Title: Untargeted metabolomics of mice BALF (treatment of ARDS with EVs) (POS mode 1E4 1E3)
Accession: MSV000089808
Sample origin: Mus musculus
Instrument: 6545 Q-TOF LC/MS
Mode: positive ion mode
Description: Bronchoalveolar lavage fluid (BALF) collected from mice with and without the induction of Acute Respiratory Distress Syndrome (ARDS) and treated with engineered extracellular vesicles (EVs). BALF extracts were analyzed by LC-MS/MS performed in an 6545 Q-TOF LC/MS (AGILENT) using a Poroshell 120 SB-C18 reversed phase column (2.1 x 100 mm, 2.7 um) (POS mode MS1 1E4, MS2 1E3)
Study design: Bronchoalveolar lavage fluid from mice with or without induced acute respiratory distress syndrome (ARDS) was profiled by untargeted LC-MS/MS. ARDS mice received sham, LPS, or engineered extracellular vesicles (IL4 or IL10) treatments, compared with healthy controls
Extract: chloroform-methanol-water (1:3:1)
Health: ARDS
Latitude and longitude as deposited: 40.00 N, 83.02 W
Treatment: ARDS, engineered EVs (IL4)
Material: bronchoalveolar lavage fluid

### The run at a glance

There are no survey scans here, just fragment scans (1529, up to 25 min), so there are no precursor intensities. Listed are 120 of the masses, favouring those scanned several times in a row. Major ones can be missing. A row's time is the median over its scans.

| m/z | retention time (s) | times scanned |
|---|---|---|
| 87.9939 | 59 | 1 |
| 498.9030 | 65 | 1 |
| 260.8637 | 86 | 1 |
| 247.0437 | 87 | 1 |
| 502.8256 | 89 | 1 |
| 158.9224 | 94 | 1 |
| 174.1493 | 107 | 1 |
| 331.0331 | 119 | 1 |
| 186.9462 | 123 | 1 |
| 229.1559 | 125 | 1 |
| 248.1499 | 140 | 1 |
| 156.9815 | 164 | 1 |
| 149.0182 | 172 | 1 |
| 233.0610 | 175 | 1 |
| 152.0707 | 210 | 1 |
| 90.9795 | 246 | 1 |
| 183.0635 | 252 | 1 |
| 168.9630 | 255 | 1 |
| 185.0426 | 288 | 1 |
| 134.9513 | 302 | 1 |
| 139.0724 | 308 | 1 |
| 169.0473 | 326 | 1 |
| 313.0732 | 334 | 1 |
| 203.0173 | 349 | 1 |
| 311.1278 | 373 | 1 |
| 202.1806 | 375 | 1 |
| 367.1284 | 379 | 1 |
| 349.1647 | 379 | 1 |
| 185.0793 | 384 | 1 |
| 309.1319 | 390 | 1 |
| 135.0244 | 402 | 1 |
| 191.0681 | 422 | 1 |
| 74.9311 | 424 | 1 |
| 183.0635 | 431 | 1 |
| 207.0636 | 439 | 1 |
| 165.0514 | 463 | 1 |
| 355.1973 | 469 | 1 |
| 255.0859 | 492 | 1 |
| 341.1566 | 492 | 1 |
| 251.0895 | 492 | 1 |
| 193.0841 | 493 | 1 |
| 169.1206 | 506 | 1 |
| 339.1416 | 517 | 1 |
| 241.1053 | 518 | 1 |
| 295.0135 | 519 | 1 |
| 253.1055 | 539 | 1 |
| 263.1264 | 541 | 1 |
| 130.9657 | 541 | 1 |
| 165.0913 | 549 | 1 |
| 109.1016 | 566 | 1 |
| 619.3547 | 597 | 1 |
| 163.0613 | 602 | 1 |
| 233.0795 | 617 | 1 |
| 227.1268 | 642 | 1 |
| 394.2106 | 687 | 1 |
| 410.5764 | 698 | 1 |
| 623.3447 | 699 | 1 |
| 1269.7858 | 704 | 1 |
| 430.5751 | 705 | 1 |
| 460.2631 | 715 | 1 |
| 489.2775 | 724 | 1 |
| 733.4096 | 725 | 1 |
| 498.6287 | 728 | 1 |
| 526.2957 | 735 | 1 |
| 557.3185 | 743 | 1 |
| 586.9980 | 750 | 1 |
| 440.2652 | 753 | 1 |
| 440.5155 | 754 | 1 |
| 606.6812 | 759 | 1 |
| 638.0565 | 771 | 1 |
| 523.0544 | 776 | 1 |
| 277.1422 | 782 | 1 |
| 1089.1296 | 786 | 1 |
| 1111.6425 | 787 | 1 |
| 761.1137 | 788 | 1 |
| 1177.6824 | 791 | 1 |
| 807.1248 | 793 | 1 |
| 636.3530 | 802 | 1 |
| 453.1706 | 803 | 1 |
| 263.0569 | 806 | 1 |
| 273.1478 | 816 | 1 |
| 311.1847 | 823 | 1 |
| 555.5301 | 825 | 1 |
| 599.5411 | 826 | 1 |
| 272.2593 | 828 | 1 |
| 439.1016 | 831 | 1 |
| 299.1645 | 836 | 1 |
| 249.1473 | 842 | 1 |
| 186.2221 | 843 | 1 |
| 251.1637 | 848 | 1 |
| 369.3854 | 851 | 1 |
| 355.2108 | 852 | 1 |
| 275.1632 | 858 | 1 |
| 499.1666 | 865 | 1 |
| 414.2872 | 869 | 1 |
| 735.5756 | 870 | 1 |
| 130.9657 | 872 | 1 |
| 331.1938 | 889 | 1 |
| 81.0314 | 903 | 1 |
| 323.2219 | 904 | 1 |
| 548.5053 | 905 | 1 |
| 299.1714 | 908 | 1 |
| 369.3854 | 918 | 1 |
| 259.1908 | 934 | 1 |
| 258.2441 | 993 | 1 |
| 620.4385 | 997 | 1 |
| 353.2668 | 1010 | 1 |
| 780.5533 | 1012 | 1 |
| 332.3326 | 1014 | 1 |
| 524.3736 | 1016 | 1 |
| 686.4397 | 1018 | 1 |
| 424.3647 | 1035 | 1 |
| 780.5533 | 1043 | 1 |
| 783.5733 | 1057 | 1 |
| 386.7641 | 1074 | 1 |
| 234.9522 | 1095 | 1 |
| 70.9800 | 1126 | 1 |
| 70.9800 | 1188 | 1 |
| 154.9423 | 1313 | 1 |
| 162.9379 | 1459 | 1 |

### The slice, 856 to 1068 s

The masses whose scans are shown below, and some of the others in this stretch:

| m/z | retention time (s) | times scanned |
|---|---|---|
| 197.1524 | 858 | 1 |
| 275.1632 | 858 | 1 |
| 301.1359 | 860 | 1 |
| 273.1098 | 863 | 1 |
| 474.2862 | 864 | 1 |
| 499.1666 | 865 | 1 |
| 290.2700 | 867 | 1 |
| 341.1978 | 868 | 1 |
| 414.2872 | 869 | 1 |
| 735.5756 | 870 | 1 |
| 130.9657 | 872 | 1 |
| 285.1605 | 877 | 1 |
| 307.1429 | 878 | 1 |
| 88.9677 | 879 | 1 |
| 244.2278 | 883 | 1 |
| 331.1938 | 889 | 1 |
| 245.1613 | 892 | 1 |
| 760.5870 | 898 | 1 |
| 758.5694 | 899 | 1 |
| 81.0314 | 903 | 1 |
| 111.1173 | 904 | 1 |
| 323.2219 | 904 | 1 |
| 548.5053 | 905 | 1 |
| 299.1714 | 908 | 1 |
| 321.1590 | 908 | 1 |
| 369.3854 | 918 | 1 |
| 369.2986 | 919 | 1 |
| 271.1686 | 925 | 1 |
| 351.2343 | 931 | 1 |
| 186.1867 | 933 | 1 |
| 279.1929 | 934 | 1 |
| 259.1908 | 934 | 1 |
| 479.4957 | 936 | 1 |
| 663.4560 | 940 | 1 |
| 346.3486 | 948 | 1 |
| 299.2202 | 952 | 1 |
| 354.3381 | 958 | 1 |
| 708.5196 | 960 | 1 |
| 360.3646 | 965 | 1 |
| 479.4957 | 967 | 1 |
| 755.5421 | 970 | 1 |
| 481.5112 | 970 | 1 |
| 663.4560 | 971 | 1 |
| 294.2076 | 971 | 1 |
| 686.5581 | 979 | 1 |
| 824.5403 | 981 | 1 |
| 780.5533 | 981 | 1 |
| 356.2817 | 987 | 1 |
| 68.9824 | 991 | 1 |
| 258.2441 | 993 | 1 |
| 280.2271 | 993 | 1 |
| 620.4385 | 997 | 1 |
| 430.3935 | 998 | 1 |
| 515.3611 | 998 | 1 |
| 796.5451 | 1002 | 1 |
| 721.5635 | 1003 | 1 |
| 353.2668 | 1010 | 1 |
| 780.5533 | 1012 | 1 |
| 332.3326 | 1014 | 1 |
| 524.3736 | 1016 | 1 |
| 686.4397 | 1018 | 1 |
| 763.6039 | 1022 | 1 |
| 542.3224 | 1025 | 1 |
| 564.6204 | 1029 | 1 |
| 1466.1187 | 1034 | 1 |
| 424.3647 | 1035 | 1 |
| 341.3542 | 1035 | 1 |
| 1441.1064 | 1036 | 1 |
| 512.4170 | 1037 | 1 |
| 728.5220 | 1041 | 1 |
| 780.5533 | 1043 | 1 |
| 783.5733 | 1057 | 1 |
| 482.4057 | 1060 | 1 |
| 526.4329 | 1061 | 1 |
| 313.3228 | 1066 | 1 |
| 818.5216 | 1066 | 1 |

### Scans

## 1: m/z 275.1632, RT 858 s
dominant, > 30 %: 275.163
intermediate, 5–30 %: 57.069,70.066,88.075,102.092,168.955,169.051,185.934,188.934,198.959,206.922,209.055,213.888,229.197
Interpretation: No confident formula. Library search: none.

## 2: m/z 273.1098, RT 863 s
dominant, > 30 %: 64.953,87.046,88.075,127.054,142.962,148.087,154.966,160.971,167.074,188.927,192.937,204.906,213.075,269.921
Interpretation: No confident formula. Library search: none.

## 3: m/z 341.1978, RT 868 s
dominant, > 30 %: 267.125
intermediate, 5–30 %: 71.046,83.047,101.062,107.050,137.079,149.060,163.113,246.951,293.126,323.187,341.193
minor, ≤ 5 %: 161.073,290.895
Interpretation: Tentative formulas, best first: C19H25N4O2+ 0.16. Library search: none.

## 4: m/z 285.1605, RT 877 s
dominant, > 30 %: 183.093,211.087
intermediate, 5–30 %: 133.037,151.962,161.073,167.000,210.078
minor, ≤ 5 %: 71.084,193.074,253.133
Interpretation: Likely formula C17H20N2O2 ([M+H]+, ion C17H21N2O2+). This scan alone may not settle the call. (p = 0.78).
Fragment ions: 253.133 = C16H17N2O+ (CH4O lost); 211.087 = C13H11N2O+ (C4H10O lost); 210.078 = C13H10N2O+•

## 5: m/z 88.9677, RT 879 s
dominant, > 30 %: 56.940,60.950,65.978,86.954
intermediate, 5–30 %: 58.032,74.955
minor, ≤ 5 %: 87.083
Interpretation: Reads as inorganic or metal-containing ion. (p = 0.80)

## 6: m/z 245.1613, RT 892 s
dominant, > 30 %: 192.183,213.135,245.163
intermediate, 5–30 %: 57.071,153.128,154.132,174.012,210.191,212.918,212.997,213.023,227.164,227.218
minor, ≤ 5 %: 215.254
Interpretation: Mass differences fit CH4O to 213.135. No confident formula. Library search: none.

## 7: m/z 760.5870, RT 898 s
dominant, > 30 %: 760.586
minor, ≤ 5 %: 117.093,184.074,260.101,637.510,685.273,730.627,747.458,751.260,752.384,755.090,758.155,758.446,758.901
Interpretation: Best ion formula, uncertain: C42H83NO8P+.

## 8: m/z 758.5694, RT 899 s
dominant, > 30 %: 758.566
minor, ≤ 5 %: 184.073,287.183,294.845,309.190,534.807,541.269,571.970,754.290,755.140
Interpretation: Level 3: PC 34:2 | C42H80NO8P | [M+H]+.
Fragment ions: 758.566 = C42H81NO8P+ precursor; 184.073 = C5H15NO4P+

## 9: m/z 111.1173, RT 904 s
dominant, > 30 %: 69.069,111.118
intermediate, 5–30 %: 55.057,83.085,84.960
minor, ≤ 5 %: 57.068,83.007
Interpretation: Best ion formula, uncertain: C8H15+. This spectrum alone may not be enough to confirm it. (p = 0.71).
Fragment ions: 111.118 = C8H15+ precursor; 83.085 = C6H11+ (C2H4 lost); 69.069 = C5H9+ (C3H6 lost)
Ranked candidates for C8H16O [M+H-H2O]+: Octanal, CCCCCCCC=O (0.14); 1-Octen-3-ol, C=CC(O)CCCCC (0.07); 2-Octanone, CCCCCCC(C)=O (0.04); not listed (0.75)

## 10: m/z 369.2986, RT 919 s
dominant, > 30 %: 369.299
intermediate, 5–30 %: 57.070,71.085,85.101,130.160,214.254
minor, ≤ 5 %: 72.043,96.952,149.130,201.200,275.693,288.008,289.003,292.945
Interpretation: No confident formula. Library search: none.

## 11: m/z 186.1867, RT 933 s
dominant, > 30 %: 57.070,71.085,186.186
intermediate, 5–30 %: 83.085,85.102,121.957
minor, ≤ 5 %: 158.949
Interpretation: The ion is C11H24NO+. (p = 1.00).
Fragment ions: 186.186 = C11H24NO+ precursor; 83.085 = C6H11+; 71.085 = C5H11+; 57.070 = C4H9+

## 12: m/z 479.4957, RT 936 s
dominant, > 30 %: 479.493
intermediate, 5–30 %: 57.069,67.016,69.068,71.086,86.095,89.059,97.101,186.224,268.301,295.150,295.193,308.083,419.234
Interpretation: Best ion formula, uncertain: C31H63N2O+.

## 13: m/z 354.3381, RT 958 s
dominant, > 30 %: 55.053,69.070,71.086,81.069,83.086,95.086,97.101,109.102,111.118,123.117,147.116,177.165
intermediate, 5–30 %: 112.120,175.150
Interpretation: The ion is C22H44NO2+. (p = 1.00).
Fragment ions: 147.116 = C11H15+; 123.117 = C9H15+; 97.101 = C7H13+; 95.086 = C7H11+; 83.086 = C6H11+; 81.069 = C6H9+; 71.086 = C5H11+; 69.070 = C5H9+; 55.053 = C4H7+

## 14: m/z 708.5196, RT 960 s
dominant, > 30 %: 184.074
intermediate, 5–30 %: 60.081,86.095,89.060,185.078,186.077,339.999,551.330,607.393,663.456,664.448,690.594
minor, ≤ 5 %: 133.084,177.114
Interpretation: Mass differences fit C2H7N to 663.456. No confident formula. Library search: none.

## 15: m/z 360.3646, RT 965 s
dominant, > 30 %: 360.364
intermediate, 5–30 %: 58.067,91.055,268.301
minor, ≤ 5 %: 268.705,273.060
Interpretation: The ion is C25H46N+. This scan alone may not settle the call.

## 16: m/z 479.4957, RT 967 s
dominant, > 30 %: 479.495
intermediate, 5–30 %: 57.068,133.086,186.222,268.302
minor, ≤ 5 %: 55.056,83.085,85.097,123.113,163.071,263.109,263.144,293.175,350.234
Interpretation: Best ion formula, uncertain: C31H63N2O+. This scan alone may not settle the call.

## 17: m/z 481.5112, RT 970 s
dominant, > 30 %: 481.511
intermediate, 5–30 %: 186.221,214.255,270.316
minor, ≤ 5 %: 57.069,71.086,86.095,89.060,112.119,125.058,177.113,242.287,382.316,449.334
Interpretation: No confident formula. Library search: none.

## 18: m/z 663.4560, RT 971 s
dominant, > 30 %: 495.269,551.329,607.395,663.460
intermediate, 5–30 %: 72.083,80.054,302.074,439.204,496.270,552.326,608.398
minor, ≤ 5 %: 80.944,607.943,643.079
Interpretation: [M+H]+ of C42H63O4P, probably Tris(2,4-di-tert-butylphenyl)phosphate, CC(C)(C)c1ccc(OP(=O)(Oc2ccc(C(C)(C)C)cc2C(C)(C)C)Oc2ccc(C(C)(C)C)cc2C(C)(C)C)c(C(C)(C)C)c1.

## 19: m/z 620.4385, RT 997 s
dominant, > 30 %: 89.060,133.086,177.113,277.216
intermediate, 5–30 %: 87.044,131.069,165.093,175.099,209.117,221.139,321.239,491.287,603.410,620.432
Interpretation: [M+NH4]+ of C32H58O10; a weak lead is CCCCCCCCc1ccc(OCCOCCOCCOCCOCCOCCOCCOCCOCCO)cc1 or something close to it. (p = 0.52). Likely class: Benzene and substituted derivatives.
Fragment ions: 620.432 = C32H62NO10+ precursor; 603.410 = C32H59O10+ (NH3 lost); 277.216 = C18H29O2+; 221.139 = C10H21O5+; 209.117 = C12H17O3+; 177.113 = C8H17O4+; 175.099 = C11H13NO+•; 133.086 = C6H13O3+; 131.069 = C6H11O3+; 89.060 = C4H9O2+; 87.044 = C4H7O2+

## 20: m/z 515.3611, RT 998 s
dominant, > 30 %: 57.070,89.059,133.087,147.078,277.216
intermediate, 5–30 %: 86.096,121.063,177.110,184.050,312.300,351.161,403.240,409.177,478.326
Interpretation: No confident formula. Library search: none.

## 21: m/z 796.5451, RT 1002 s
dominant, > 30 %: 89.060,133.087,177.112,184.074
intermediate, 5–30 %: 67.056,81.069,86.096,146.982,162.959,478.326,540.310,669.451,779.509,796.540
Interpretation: No confident formula. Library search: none.

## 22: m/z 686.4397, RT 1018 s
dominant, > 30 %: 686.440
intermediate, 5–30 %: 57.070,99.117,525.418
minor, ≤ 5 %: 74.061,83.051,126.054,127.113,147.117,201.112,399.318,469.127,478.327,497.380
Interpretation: No confident formula. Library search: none.

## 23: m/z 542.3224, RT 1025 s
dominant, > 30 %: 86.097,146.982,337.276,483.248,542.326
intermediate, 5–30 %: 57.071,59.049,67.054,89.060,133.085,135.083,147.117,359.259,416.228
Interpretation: Mass differences fit C3H9N to 483.248. No confident formula. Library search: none.

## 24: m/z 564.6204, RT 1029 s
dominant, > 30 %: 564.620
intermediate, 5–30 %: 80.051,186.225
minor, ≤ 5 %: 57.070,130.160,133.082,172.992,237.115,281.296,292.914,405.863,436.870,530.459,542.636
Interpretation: No confident formula. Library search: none.

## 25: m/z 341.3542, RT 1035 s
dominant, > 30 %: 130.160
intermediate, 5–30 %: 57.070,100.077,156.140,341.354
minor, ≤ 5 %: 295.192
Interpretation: Likely formula C21H44N2O ([M+H]+, ion C21H45N2O+). (p = 0.98). Likely class: Organic carbonic acids and derivatives.
Fragment ions: 341.354 = C21H45N2O+ precursor; 130.160 = C8H20N+; 57.070 = C4H9+
Ranked candidates for C21H44N2O [M+H]+: 1,1-dibutyl-3-dodecylurea, CCCCCCCCCCCCNC(=O)N(CCCC)CCCC (0.48); not listed (0.52)

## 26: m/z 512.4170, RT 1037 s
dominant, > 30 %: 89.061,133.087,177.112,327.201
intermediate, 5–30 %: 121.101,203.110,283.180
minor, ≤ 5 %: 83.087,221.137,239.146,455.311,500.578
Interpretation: Best ion formula, uncertain: C26H58NO8+. This spectrum alone may not be enough to confirm it.

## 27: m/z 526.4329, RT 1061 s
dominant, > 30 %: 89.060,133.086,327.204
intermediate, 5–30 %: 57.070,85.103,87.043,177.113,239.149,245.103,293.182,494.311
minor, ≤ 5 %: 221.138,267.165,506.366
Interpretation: Likely formula C27H56O8 ([M+NH4]+, ion C27H60NO8+). (p = 0.96). Likely class: Organooxygen compounds.
Fragment ions: 239.149 = C10H23O6+; 87.043 = C4H7O2+; 57.070 = C4H9+
Ranked candidates for C27H56O8 [M+NH4]+: CCCCCCCCCCCCCOCCOCCOCCOCCOCCOCCOCCO (0.19); CCCCCCCCCCCC(C)OCCOCCOCCOCCOCCOCCOCCO (in silico) (0.10); not listed (0.71)

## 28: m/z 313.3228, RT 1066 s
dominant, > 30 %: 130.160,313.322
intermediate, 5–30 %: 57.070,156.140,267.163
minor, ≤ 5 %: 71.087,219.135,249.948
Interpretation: The ion is C19H41N2O+. This scan alone may not settle the call.

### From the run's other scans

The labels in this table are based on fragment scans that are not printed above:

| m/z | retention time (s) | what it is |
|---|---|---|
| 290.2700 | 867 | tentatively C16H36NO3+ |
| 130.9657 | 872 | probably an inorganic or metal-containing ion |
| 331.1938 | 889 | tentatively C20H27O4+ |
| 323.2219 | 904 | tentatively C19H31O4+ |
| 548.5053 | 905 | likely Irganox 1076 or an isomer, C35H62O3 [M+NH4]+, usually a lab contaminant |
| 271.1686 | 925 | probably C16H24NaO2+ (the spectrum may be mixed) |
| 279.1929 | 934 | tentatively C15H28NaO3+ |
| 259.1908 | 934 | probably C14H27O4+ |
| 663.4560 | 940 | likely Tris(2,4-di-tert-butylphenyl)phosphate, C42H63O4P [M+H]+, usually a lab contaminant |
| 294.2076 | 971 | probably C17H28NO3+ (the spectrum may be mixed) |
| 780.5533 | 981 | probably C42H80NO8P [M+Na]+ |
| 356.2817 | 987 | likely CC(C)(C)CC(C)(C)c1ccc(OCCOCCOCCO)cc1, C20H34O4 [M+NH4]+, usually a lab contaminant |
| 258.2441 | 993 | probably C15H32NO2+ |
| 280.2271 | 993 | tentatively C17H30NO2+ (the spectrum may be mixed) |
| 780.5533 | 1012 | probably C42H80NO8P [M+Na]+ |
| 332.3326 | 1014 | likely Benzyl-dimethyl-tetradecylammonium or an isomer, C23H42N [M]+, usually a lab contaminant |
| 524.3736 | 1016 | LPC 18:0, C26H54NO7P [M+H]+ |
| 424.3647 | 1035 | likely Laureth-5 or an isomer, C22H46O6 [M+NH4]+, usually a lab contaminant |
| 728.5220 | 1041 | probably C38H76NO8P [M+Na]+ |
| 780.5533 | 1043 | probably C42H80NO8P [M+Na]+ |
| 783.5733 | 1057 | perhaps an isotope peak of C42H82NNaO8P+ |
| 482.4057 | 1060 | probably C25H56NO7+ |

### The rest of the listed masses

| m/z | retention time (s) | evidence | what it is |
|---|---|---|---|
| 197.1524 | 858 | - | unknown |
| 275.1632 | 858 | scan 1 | unknown |
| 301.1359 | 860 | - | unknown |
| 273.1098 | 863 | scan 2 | unknown |
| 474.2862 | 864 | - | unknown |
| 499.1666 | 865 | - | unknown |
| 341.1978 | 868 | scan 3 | unknown |
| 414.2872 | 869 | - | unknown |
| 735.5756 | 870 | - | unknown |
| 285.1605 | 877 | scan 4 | probably C17H20N2O2 [M+H]+ |
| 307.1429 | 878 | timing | probably [M+Na]+ of the molecule that gives 285.1605 (C17H20N2O2) |
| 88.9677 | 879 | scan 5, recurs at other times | probably an inorganic or metal-containing ion (perhaps background, or a peak's tail) |
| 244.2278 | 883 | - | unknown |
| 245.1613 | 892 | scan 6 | unknown |
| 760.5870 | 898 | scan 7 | tentatively C42H83NO8P+ |
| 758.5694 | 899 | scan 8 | PC 34:2, C42H80NO8P [M+H]+ |
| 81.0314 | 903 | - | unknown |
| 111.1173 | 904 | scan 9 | tentatively C8H15+ |
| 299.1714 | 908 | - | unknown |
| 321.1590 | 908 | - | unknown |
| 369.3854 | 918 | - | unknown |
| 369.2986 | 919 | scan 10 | unknown |
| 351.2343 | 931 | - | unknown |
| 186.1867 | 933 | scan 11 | C11H24NO+ |
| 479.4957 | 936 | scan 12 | tentatively C31H63N2O+ |
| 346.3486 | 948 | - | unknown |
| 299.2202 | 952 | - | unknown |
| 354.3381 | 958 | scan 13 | C22H44NO2+ |
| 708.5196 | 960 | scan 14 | unknown |
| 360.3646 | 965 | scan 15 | probably C25H46N+ |
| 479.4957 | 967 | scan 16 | tentatively C31H63N2O+ |
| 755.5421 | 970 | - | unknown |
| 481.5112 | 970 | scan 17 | unknown |
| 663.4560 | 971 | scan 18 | likely Tris(2,4-di-tert-butylphenyl)phosphate, C42H63O4P [M+H]+, usually a lab contaminant |
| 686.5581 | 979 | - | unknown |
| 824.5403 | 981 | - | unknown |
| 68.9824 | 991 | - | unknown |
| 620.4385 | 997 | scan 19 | tentatively CCCCCCCCc1ccc(OCCOCCOCCOCCOCCOCCOCCOCCOCCO)cc1 or an isomer, C32H58O10 [M+NH4]+, usually a lab contaminant |
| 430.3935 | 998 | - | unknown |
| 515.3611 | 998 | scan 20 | unknown |
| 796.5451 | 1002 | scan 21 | unknown |
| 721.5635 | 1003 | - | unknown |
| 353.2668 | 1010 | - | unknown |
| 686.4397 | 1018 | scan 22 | unknown |
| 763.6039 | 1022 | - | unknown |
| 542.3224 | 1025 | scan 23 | unknown |
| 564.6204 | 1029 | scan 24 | unknown |
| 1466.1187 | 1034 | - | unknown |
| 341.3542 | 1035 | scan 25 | probably C21H44N2O [M+H]+ |
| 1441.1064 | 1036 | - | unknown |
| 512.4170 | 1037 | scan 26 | tentatively C26H58NO8+ |
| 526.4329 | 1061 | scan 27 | probably C27H56O8 [M+NH4]+ |
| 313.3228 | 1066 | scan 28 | probably C19H41N2O+ |
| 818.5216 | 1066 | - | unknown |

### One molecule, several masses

- At 877 s, 2 masses probably come from one molecule, C17H20N2O2: 285.1605 [M+H]+ and 307.1429 [M+Na]+.